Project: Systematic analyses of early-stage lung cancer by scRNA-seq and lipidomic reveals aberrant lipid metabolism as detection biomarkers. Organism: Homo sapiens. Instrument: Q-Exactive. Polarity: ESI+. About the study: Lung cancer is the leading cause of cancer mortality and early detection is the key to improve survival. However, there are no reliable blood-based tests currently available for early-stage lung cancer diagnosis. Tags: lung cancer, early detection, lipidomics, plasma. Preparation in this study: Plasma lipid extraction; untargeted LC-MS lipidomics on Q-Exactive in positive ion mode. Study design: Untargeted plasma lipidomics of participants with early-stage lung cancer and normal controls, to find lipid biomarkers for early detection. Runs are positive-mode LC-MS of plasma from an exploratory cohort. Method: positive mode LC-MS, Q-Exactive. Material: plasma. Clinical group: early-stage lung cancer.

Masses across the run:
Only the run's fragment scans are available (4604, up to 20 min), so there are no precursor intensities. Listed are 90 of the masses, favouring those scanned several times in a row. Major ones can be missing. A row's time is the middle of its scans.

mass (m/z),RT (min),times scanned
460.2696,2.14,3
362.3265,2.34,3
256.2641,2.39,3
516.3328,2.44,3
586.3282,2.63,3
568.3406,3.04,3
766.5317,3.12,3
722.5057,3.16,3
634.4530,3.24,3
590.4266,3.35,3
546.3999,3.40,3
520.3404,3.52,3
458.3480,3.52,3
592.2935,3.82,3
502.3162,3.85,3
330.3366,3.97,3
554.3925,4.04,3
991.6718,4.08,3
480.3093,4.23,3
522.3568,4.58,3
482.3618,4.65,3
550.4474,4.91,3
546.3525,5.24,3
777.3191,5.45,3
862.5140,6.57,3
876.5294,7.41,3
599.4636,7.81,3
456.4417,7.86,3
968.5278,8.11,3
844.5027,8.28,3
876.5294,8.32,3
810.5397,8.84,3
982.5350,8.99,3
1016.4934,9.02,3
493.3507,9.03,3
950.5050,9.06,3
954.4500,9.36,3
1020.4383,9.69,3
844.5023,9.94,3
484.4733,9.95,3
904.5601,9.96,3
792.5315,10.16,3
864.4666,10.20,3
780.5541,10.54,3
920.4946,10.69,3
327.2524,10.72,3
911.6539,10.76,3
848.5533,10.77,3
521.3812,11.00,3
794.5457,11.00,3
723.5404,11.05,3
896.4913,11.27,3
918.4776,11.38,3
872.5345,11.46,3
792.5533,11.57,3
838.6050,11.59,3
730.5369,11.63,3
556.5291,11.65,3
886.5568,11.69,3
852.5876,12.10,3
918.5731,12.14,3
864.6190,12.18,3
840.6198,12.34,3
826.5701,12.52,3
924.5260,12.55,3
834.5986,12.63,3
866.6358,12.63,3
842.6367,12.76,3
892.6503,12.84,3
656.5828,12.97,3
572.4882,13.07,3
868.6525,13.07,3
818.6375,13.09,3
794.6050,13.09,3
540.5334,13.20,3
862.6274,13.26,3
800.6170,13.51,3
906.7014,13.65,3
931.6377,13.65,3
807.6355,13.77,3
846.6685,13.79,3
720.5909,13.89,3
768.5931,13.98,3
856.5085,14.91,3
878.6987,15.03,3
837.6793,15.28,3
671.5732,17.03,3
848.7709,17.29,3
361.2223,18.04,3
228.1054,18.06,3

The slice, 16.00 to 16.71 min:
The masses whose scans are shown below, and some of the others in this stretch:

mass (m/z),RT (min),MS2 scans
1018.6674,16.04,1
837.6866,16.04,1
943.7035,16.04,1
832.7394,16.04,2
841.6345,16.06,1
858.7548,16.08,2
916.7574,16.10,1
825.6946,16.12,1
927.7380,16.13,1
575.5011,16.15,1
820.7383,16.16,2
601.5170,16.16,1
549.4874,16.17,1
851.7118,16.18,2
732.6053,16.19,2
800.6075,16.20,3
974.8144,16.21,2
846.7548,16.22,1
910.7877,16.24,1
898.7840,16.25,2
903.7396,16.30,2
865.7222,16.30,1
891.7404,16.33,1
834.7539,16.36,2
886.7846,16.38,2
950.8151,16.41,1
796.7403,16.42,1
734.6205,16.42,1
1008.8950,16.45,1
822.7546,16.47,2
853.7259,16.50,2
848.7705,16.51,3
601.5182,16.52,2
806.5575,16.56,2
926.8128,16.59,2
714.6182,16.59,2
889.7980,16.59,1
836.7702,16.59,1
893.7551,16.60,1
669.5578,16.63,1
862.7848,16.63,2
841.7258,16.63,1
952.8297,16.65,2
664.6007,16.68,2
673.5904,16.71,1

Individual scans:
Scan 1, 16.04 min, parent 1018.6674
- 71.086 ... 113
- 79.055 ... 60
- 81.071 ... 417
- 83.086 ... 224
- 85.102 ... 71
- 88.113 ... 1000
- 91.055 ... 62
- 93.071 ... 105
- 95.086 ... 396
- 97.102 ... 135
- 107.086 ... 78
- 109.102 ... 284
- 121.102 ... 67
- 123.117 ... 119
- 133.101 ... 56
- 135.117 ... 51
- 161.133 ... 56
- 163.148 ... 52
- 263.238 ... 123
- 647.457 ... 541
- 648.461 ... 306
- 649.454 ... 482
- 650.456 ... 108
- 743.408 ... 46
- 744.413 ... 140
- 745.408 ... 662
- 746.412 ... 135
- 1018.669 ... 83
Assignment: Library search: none. No formula scored well. Low-mass fragments fit 135.117 C10H15+, 133.101 C10H13+, 123.117 C9H15+, 121.102 C9H13+, 109.102 C8H13+, 107.086 C8H11+, 97.102 C7H13+, 95.086 C7H11+, 93.071 C7H9+, 91.055 C7H7+, 88.113 C5H14N+, 85.102 C6H13+, 83.086 C6H11+, 81.071 C6H9+, 79.055 C6H7+, 71.086 C5H11+.

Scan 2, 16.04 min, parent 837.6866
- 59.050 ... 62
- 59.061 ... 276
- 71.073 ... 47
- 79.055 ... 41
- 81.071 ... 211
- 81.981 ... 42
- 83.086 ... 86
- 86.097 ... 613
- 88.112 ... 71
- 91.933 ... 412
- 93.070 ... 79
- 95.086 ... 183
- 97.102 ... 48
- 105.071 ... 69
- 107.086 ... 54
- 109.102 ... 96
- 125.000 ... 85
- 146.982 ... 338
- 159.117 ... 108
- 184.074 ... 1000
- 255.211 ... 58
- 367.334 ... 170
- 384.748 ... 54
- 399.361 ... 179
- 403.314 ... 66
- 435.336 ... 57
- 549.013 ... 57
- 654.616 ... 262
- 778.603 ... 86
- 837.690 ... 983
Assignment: Ion formula probably C47H95N2NaO6P+. This ion alone may not settle the call. Estimated probability 0.77.
Peak formulas, by exact mass:
  m/z 837.690 C47H95N2NaO6P+ (precursor)
  m/z 159.117 C12H15+
  m/z 109.102 C8H13+
  m/z 107.086 C8H11+
  m/z 105.071 C8H9+
  m/z 97.102 C7H13+
  m/z 95.086 C7H11+
  m/z 93.070 C7H9+
  m/z 88.112 C5H14N+
  m/z 86.097 C5H12N+
  m/z 83.086 C6H11+
  m/z 81.071 C6H9+
  m/z 79.055 C6H7+
  m/z 59.061 C2H7N2+
  m/z 59.050 C3H7O+

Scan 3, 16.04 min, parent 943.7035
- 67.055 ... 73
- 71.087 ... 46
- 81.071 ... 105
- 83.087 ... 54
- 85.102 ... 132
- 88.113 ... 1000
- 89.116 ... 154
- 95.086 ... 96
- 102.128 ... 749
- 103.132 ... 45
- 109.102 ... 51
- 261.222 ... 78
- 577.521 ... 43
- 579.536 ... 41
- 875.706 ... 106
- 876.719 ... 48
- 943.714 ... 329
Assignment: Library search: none. No formula scored well. Low-mass fragments fit 109.102 C8H13+, 102.128 C6H16N+, 95.086 C7H11+, 88.113 C5H14N+, 85.102 C6H13+, 83.087 C6H11+, 81.071 C6H9+, 67.055 C5H7+.

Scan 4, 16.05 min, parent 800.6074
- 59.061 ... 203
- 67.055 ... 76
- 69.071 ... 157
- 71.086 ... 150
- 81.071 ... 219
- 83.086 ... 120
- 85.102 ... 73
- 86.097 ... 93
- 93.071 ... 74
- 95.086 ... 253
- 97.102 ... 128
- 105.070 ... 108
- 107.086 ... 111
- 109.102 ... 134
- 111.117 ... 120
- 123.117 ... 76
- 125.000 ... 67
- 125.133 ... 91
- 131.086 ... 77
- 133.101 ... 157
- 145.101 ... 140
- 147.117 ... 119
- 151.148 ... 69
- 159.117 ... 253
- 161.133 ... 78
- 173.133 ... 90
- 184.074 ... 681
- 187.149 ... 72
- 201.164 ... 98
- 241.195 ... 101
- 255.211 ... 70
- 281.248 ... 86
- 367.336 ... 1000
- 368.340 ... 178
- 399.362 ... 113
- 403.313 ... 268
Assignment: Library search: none. No formula scored well. Low-mass fragments fit 147.117 C11H15+, 145.101 C11H13+, 133.101 C10H13+, 131.086 C10H11+, 125.133 C9H17+, 123.117 C9H15+, 111.117 C8H15+, 109.102 C8H13+, 107.086 C8H11+, 105.070 C8H9+, 97.102 C7H13+, 95.086 C7H11+, 93.071 C7H9+, 86.097 C5H12N+, 85.102 C6H13+, 83.086 C6H11+, 81.071 C6H9+, 71.086 C5H11+, 69.071 C5H9+, 67.055 C5H7+, 59.061 C2H7N2+.

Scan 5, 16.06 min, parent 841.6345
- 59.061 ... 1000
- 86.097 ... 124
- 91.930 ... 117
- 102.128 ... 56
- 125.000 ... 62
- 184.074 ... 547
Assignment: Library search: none. No formula scored well. Low-mass fragments fit 102.128 C6H16N+, 86.097 C5H12N+, 59.061 C2H7N2+.

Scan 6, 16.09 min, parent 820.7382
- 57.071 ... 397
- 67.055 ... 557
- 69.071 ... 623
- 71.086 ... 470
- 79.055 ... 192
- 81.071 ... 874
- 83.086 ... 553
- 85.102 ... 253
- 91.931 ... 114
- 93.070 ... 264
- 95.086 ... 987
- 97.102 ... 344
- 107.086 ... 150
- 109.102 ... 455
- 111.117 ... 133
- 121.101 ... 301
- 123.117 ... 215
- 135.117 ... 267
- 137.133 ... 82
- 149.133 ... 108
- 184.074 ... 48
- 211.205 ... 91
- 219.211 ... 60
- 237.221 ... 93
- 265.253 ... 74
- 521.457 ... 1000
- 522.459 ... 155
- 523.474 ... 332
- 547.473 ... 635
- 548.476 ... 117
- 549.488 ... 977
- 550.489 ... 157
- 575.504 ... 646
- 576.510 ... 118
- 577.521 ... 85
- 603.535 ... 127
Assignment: [M+NH4]+ of TG 48:2, C51H94O6 (rule-based lipid annotation). Only the total of carbons and double bonds is known.
Peak formulas, by exact mass:
  m/z 603.535 C39H71O4+
  m/z 577.521 C37H69O4+
  m/z 575.504 C37H67O4+
  m/z 549.488 C35H65O4+
  m/z 547.473 C35H63O4+
  m/z 523.474 C33H63O4+
  m/z 521.457 C33H61O4+
  m/z 265.253 C18H33O+
  m/z 237.221 C16H29O+
  m/z 219.211 C16H27+
  m/z 211.205 C14H27O+
  m/z 149.133 C11H17+
  m/z 137.133 C10H17+
  m/z 135.117 C10H15+
  m/z 123.117 C9H15+
  m/z 121.101 C9H13+
  m/z 111.117 C8H15+
  m/z 109.102 C8H13+
  m/z 107.086 C8H11+
  m/z 97.102 C7H13+
  m/z 95.086 C7H11+
  m/z 93.070 C7H9+
  m/z 85.102 C6H13+
  m/z 83.086 C6H11+
  m/z 81.071 C6H9+
  m/z 79.055 C6H7+
  m/z 71.086 C5H11+
  m/z 69.071 C5H9+
  m/z 67.055 C5H7+
  m/z 57.071 C4H9+

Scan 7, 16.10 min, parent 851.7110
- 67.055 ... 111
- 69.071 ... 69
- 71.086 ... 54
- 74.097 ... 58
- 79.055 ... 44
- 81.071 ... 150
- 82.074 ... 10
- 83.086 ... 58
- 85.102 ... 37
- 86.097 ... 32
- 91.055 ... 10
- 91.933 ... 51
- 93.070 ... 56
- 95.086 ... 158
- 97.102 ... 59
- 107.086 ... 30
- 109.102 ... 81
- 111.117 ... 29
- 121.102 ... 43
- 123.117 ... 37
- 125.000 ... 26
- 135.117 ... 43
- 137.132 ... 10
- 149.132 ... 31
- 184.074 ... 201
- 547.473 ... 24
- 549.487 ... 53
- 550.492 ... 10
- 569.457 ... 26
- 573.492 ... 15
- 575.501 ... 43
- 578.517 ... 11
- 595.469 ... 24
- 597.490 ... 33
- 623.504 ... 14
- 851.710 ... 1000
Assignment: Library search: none. No formula scored well. Low-mass fragments fit 135.117 C10H15+, 123.117 C9H15+, 121.102 C9H13+, 111.117 C8H15+, 109.102 C8H13+, 107.086 C8H11+, 97.102 C7H13+, 95.086 C7H11+, 93.070 C7H9+, 91.055 C7H7+, 86.097 C5H12N+, 85.102 C6H13+, 83.086 C6H11+, 81.071 C6H9+, 79.055 C6H7+, 74.097 C4H12N+, 71.086 C5H11+, 69.071 C5H9+, 67.055 C5H7+.

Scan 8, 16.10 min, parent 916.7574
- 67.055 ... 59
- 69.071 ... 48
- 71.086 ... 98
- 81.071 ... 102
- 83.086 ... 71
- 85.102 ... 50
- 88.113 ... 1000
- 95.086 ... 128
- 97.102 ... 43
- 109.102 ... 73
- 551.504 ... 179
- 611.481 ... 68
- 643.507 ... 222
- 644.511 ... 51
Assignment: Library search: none. No formula scored well. Low-mass fragments fit 109.102 C8H13+, 95.086 C7H11+, 88.113 C5H14N+, 85.102 C6H13+, 83.086 C6H11+, 81.071 C6H9+, 71.086 C5H11+, 67.055 C5H7+.

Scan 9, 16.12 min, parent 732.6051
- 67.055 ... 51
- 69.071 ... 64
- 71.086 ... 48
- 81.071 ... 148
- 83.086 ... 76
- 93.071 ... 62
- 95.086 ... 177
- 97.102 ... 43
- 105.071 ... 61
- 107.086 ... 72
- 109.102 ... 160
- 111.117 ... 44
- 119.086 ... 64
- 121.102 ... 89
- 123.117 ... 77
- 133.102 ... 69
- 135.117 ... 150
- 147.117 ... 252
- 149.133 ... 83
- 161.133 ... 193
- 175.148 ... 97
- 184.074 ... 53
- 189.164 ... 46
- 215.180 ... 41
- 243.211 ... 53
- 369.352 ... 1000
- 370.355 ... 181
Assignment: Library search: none. No formula scored well. Low-mass fragments fit 149.133 C11H17+, 135.117 C10H15+, 133.102 C10H13+, 123.117 C9H15+, 121.102 C9H13+, 119.086 C9H11+, 109.102 C8H13+, 107.086 C8H11+, 105.071 C8H9+, 95.086 C7H11+, 93.071 C7H9+, 83.086 C6H11+, 81.071 C6H9+, 69.071 C5H9+, 67.055 C5H7+.

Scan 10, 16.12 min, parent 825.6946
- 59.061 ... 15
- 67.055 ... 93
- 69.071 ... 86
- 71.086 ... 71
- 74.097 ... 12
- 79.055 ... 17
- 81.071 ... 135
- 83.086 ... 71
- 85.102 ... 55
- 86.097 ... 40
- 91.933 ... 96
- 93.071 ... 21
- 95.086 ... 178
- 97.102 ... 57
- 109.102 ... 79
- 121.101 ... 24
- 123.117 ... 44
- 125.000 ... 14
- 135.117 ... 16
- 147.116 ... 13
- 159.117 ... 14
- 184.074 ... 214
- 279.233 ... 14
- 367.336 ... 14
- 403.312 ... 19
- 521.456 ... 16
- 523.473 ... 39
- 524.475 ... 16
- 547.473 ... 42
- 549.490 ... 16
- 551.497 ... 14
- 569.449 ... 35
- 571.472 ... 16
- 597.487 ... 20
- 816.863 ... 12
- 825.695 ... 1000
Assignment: Elutes with scan 6, and together they fit one molecule, C51H94O6, as [M+NH4]+ there and [M+Na]+ here. Without that clue: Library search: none. No formula scored well. Low-mass fragments fit 135.117 C10H15+, 121.101 C9H13+, 109.102 C8H13+, 97.102 C7H13+, 95.086 C7H11+, 93.071 C7H9+, 86.097 C5H12N+, 85.102 C6H13+, 83.086 C6H11+, 81.071 C6H9+, 79.055 C6H7+, 74.097 C4H12N+, 71.086 C5H11+, 69.071 C5H9+, 67.055 C5H7+, 59.061 C2H7N2+.

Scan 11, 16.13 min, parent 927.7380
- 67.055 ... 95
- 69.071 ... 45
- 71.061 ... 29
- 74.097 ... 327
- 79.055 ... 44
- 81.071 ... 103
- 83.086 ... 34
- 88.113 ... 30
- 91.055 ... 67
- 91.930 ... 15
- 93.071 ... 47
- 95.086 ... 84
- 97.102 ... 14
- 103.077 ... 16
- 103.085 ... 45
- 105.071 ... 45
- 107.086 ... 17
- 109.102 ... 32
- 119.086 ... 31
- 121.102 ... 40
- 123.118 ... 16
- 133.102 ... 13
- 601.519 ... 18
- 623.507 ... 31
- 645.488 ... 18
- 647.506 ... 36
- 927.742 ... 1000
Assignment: Ion formula probably C59H100NaO6+. Estimated probability 0.54.
Peak formulas, by exact mass:
  m/z 927.742 C59H100NaO6+ (precursor)
  m/z 133.102 C10H13+
  m/z 123.118 C9H15+
  m/z 121.102 C9H13+
  m/z 119.086 C9H11+
  m/z 109.102 C8H13+
  m/z 107.086 C8H11+
  m/z 105.071 C8H9+
  m/z 97.102 C7H13+
  m/z 95.086 C7H11+
  m/z 93.071 C7H9+
  m/z 91.055 C7H7+
  m/z 83.086 C6H11+
  m/z 81.071 C6H9+
  m/z 79.055 C6H7+
  m/z 69.071 C5H9+
  m/z 67.055 C5H7+

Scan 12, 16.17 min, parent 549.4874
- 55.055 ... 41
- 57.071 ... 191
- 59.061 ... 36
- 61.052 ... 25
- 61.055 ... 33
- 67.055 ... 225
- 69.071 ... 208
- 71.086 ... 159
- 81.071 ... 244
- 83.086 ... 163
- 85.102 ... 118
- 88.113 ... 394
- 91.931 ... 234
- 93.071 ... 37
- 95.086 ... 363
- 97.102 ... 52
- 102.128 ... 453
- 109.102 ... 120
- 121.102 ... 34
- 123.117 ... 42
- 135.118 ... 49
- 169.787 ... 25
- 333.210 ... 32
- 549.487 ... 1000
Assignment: Composition C35H65O4+; not identified further. Estimated probability 1.00. Class: Glycerolipids.
Peak formulas, by exact mass:
  m/z 549.487 C35H65O4+ (precursor)
  m/z 135.118 C10H15+
  m/z 123.117 C9H15+
  m/z 121.102 C9H13+
  m/z 109.102 C8H13+
  m/z 97.102 C7H13+
  m/z 95.086 C7H11+
  m/z 93.071 C7H9+
  m/z 85.102 C6H13+
  m/z 83.086 C6H11+
  m/z 81.071 C6H9+
  m/z 71.086 C5H11+
  m/z 69.071 C5H9+
  m/z 67.055 C5H7+
  m/z 57.071 C4H9+
  m/z 55.055 C4H7+

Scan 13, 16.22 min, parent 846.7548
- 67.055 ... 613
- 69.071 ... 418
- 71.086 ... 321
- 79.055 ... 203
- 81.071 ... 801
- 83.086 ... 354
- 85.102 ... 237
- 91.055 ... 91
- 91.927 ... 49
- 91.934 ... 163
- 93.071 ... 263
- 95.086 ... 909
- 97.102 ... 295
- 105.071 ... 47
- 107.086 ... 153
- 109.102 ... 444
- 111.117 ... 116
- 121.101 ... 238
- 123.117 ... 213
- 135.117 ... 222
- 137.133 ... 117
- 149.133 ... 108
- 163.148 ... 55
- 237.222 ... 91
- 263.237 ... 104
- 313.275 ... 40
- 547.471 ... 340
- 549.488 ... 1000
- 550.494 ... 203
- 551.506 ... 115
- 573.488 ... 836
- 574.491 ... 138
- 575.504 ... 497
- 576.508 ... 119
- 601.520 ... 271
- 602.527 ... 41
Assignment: [M+NH4]+ of TG 50:3, C53H96O6 (rule-based lipid annotation). Sum composition; the individual chains are not resolved.
Peak formulas, by exact mass:
  m/z 601.520 C39H69O4+
  m/z 575.504 C37H67O4+
  m/z 573.488 C37H65O4+
  m/z 551.506 C35H67O4+
  m/z 549.488 C35H65O4+
  m/z 547.471 C35H63O4+
  m/z 313.275 C19H37O3+
  m/z 263.237 C18H31O+
  m/z 237.222 C16H29O+
  m/z 163.148 C12H19+
  m/z 149.133 C11H17+
  m/z 137.133 C10H17+
  m/z 135.117 C10H15+
  m/z 123.117 C9H15+
  m/z 121.101 C9H13+
  m/z 111.117 C8H15+
  m/z 109.102 C8H13+
  m/z 107.086 C8H11+
  m/z 105.071 C8H9+
  m/z 97.102 C7H13+
  m/z 95.086 C7H11+
  m/z 93.071 C7H9+
  m/z 91.055 C7H7+
  m/z 85.102 C6H13+
  m/z 83.086 C6H11+
  m/z 81.071 C6H9+
  m/z 79.055 C6H7+
  m/z 71.086 C5H11+
  m/z 69.071 C5H9+
  m/z 67.055 C5H7+

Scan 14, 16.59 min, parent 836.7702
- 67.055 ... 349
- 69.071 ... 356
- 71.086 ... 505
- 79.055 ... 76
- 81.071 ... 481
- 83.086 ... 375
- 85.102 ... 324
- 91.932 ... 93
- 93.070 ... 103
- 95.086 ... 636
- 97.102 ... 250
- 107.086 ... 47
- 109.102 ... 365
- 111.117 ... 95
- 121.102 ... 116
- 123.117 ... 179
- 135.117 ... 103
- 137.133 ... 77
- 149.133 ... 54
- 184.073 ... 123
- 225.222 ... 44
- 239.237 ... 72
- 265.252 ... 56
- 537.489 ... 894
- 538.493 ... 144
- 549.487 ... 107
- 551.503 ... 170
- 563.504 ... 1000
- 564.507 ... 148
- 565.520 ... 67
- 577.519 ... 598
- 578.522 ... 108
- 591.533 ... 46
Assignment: Level 3: TG 49:1 | C52H98O6 | [M+NH4]+.
Peak formulas, by exact mass:
  m/z 577.519 C37H69O4+
  m/z 565.520 C36H69O4+
  m/z 563.504 C36H67O4+
  m/z 551.503 C35H67O4+
  m/z 549.487 C35H65O4+
  m/z 537.489 C34H65O4+
  m/z 265.252 C18H33O+
  m/z 239.237 C16H31O+
  m/z 225.222 C15H29O+
  m/z 149.133 C11H17+
  m/z 137.133 C10H17+
  m/z 135.117 C10H15+
  m/z 123.117 C9H15+
  m/z 121.102 C9H13+
  m/z 111.117 C8H15+
  m/z 109.102 C8H13+
  m/z 107.086 C8H11+
  m/z 97.102 C7H13+
  m/z 95.086 C7H11+
  m/z 93.070 C7H9+
  m/z 85.102 C6H13+
  m/z 83.086 C6H11+
  m/z 81.071 C6H9+
  m/z 79.055 C6H7+
  m/z 71.086 C5H11+
  m/z 69.071 C5H9+
  m/z 67.055 C5H7+

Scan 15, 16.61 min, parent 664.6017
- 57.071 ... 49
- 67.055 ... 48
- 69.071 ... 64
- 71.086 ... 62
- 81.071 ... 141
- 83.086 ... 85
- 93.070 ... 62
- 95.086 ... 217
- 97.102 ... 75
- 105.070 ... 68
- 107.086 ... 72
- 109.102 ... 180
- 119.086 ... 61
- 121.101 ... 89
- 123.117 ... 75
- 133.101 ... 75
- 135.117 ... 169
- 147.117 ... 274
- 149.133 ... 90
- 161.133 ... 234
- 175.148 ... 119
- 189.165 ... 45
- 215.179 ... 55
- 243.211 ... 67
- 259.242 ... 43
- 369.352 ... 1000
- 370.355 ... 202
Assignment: cholesteryl ester; CE 18:3; C45H74O2; [M+NH4]+.
Peak formulas, by exact mass:
  m/z 369.352 C27H45+
  m/z 259.242 C19H31+
  m/z 243.211 C18H27+
  m/z 215.179 C16H23+
  m/z 189.165 C14H21+
  m/z 175.148 C13H19+
  m/z 161.133 C12H17+
  m/z 149.133 C11H17+
  m/z 147.117 C11H15+
  m/z 135.117 C10H15+
  m/z 133.101 C10H13+
  m/z 123.117 C9H15+
  m/z 121.101 C9H13+
  m/z 119.086 C9H11+
  m/z 109.102 C8H13+
  m/z 107.086 C8H11+
  m/z 105.070 C8H9+
  m/z 97.102 C7H13+
  m/z 95.086 C7H11+
  m/z 93.070 C7H9+
  m/z 83.086 C6H11+
  m/z 81.071 C6H9+
  m/z 71.086 C5H11+
  m/z 69.071 C5H9+
  m/z 67.055 C5H7+
  m/z 57.071 C4H9+

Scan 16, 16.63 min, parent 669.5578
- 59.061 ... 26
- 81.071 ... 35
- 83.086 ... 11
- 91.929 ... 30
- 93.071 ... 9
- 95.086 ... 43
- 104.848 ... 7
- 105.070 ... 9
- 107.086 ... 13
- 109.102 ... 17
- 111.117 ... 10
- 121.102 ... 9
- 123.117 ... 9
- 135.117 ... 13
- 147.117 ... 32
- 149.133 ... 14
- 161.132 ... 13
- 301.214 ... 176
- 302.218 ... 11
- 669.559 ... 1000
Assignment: Appears at about the same time as scan 15, and the two masses fit one molecule, C45H74O2, as [M+NH4]+ there and [M+Na]+ here. A weak lead: CE 18:3, C45H74O2, [M+Na]+. Estimated probability 0.52.
Peak formulas, by exact mass:
  m/z 669.559 C45H74NaO2+ (precursor)
  m/z 301.214 C18H30NaO2+
  m/z 161.132 C12H17+
  m/z 149.133 C11H17+
  m/z 147.117 C11H15+
  m/z 135.117 C10H15+
  m/z 123.117 C9H15+
  m/z 121.102 C9H13+
  m/z 111.117 C8H15+
  m/z 109.102 C8H13+
  m/z 107.086 C8H11+
  m/z 105.070 C8H9+
  m/z 95.086 C7H11+
  m/z 93.071 C7H9+
  m/z 83.086 C6H11+
  m/z 81.071 C6H9+

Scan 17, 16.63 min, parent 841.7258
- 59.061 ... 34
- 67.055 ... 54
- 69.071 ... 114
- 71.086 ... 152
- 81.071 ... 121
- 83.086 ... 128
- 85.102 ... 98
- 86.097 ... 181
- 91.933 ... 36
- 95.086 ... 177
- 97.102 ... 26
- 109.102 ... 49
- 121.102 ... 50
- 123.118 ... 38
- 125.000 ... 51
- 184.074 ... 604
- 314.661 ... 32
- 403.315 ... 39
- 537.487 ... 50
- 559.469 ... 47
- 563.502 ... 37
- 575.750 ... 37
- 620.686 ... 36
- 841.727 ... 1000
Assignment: Elutes with scan 14, and the two masses fit one molecule, C52H98O6, as [M+NH4]+ there and [M+Na]+ here. Going by this scan only: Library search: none. No formula scored well. Low-mass fragments fit 123.118 C9H15+, 121.102 C9H13+, 109.102 C8H13+, 95.086 C7H11+, 86.097 C5H12N+, 85.102 C6H13+, 83.086 C6H11+, 81.071 C6H9+, 71.086 C5H11+, 69.071 C5H9+, 67.055 C5H7+, 59.061 C2H7N2+.

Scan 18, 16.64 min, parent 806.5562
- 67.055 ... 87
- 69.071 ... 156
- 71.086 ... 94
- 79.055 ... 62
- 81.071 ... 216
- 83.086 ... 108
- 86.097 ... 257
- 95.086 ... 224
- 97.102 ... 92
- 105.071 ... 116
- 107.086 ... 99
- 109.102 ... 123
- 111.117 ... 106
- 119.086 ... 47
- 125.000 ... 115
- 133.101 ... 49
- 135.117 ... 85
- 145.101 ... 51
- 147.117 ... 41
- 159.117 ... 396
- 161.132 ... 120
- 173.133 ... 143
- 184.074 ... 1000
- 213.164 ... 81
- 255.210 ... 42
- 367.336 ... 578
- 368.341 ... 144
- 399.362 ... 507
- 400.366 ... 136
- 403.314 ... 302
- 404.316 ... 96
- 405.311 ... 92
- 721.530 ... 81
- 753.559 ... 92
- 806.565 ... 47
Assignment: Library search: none. No formula scored well. Low-mass fragments fit 145.101 C11H13+, 111.117 C8H15+, 109.102 C8H13+, 107.086 C8H11+, 105.071 C8H9+, 97.102 C7H13+, 95.086 C7H11+, 86.097 C5H12N+, 83.086 C6H11+, 81.071 C6H9+, 79.055 C6H7+, 71.086 C5H11+, 69.071 C5H9+, 67.055 C5H7+.

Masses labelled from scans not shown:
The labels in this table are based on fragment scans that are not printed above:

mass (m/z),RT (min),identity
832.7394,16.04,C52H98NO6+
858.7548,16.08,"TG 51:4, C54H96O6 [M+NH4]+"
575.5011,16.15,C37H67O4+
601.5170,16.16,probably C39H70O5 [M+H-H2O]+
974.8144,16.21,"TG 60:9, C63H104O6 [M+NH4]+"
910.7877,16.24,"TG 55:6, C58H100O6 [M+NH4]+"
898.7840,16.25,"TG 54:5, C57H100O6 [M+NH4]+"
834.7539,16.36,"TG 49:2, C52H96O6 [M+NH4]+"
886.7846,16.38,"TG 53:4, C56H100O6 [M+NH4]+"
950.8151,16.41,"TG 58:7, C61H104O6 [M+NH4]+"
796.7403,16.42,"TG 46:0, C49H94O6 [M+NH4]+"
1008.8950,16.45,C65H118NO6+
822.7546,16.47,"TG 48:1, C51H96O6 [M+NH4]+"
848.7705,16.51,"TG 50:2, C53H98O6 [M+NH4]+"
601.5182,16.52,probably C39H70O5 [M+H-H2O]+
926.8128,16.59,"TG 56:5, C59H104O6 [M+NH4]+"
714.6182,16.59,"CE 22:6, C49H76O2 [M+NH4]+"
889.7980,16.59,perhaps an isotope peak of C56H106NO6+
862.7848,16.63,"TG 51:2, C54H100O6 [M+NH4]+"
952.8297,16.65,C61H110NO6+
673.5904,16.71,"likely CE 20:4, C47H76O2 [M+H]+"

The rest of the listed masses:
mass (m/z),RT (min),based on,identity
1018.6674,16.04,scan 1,not assigned
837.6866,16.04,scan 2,tentatively C47H95N2NaO6P+
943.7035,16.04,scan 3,not assigned
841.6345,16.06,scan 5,not assigned
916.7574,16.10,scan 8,not assigned
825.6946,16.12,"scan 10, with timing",probably [M+Na]+ of the molecule that gives 820.7383 (TG 48:2)
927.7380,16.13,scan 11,tentatively C59H100NaO6+
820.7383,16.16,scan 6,"TG 48:2, C51H94O6 [M+NH4]+"
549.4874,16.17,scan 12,C35H65O4+
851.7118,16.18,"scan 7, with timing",probably [M+Na]+ of the molecule that gives 846.7548 (TG 50:3)
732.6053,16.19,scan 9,not assigned
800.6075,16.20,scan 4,not assigned
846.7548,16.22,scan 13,"TG 50:3, C53H96O6 [M+NH4]+"
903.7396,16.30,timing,probably [M+Na]+ of the molecule that gives 898.7840 (TG 54:5)
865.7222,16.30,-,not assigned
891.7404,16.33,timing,probably [M+Na]+ of the molecule that gives 886.7846 (TG 53:4)
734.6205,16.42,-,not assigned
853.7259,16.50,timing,probably [M+Na]+ of the molecule that gives 848.7705 (TG 50:2)
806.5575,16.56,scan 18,not assigned
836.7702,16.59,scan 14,"TG 49:1, C52H98O6 [M+NH4]+"
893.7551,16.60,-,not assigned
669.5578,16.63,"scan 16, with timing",probably [M+Na]+ of the molecule that gives 664.6007 (CE 18:3)
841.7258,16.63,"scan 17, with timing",probably [M+Na]+ of the molecule that gives 836.7702 (TG 49:1)
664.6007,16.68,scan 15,"CE 18:3, C45H74O2 [M+NH4]+"

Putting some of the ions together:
- At 16.16 min, 2 masses probably come from one molecule, TG 48:2 (C51H94O6): 820.7383 [M+NH4]+ and 825.6946 [M+Na]+.
- At 16.22 min, 2 masses probably come from one molecule, TG 50:3 (C53H96O6): 846.7548 [M+NH4]+ and 851.7118 [M+Na]+.
- At 16.25 min, 2 masses probably come from one molecule, TG 54:5 (C57H100O6): 898.7840 [M+NH4]+ and 903.7396 [M+Na]+.
- At 16.38 min, 2 masses probably come from one molecule, TG 53:4 (C56H100O6): 886.7846 [M+NH4]+ and 891.7404 [M+Na]+.
- At 16.51 min, 2 masses probably come from one molecule, TG 50:2 (C53H98O6): 848.7705 [M+NH4]+ and 853.7259 [M+Na]+.
- At 16.59 min, 2 masses probably come from one molecule, TG 49:1 (C52H98O6): 836.7702 [M+NH4]+ and 841.7258 [M+Na]+.
- At 16.68 min, 2 masses probably come from one molecule, CE 18:3 (C45H74O2): 664.6007 [M+NH4]+ and 669.5578 [M+Na]+.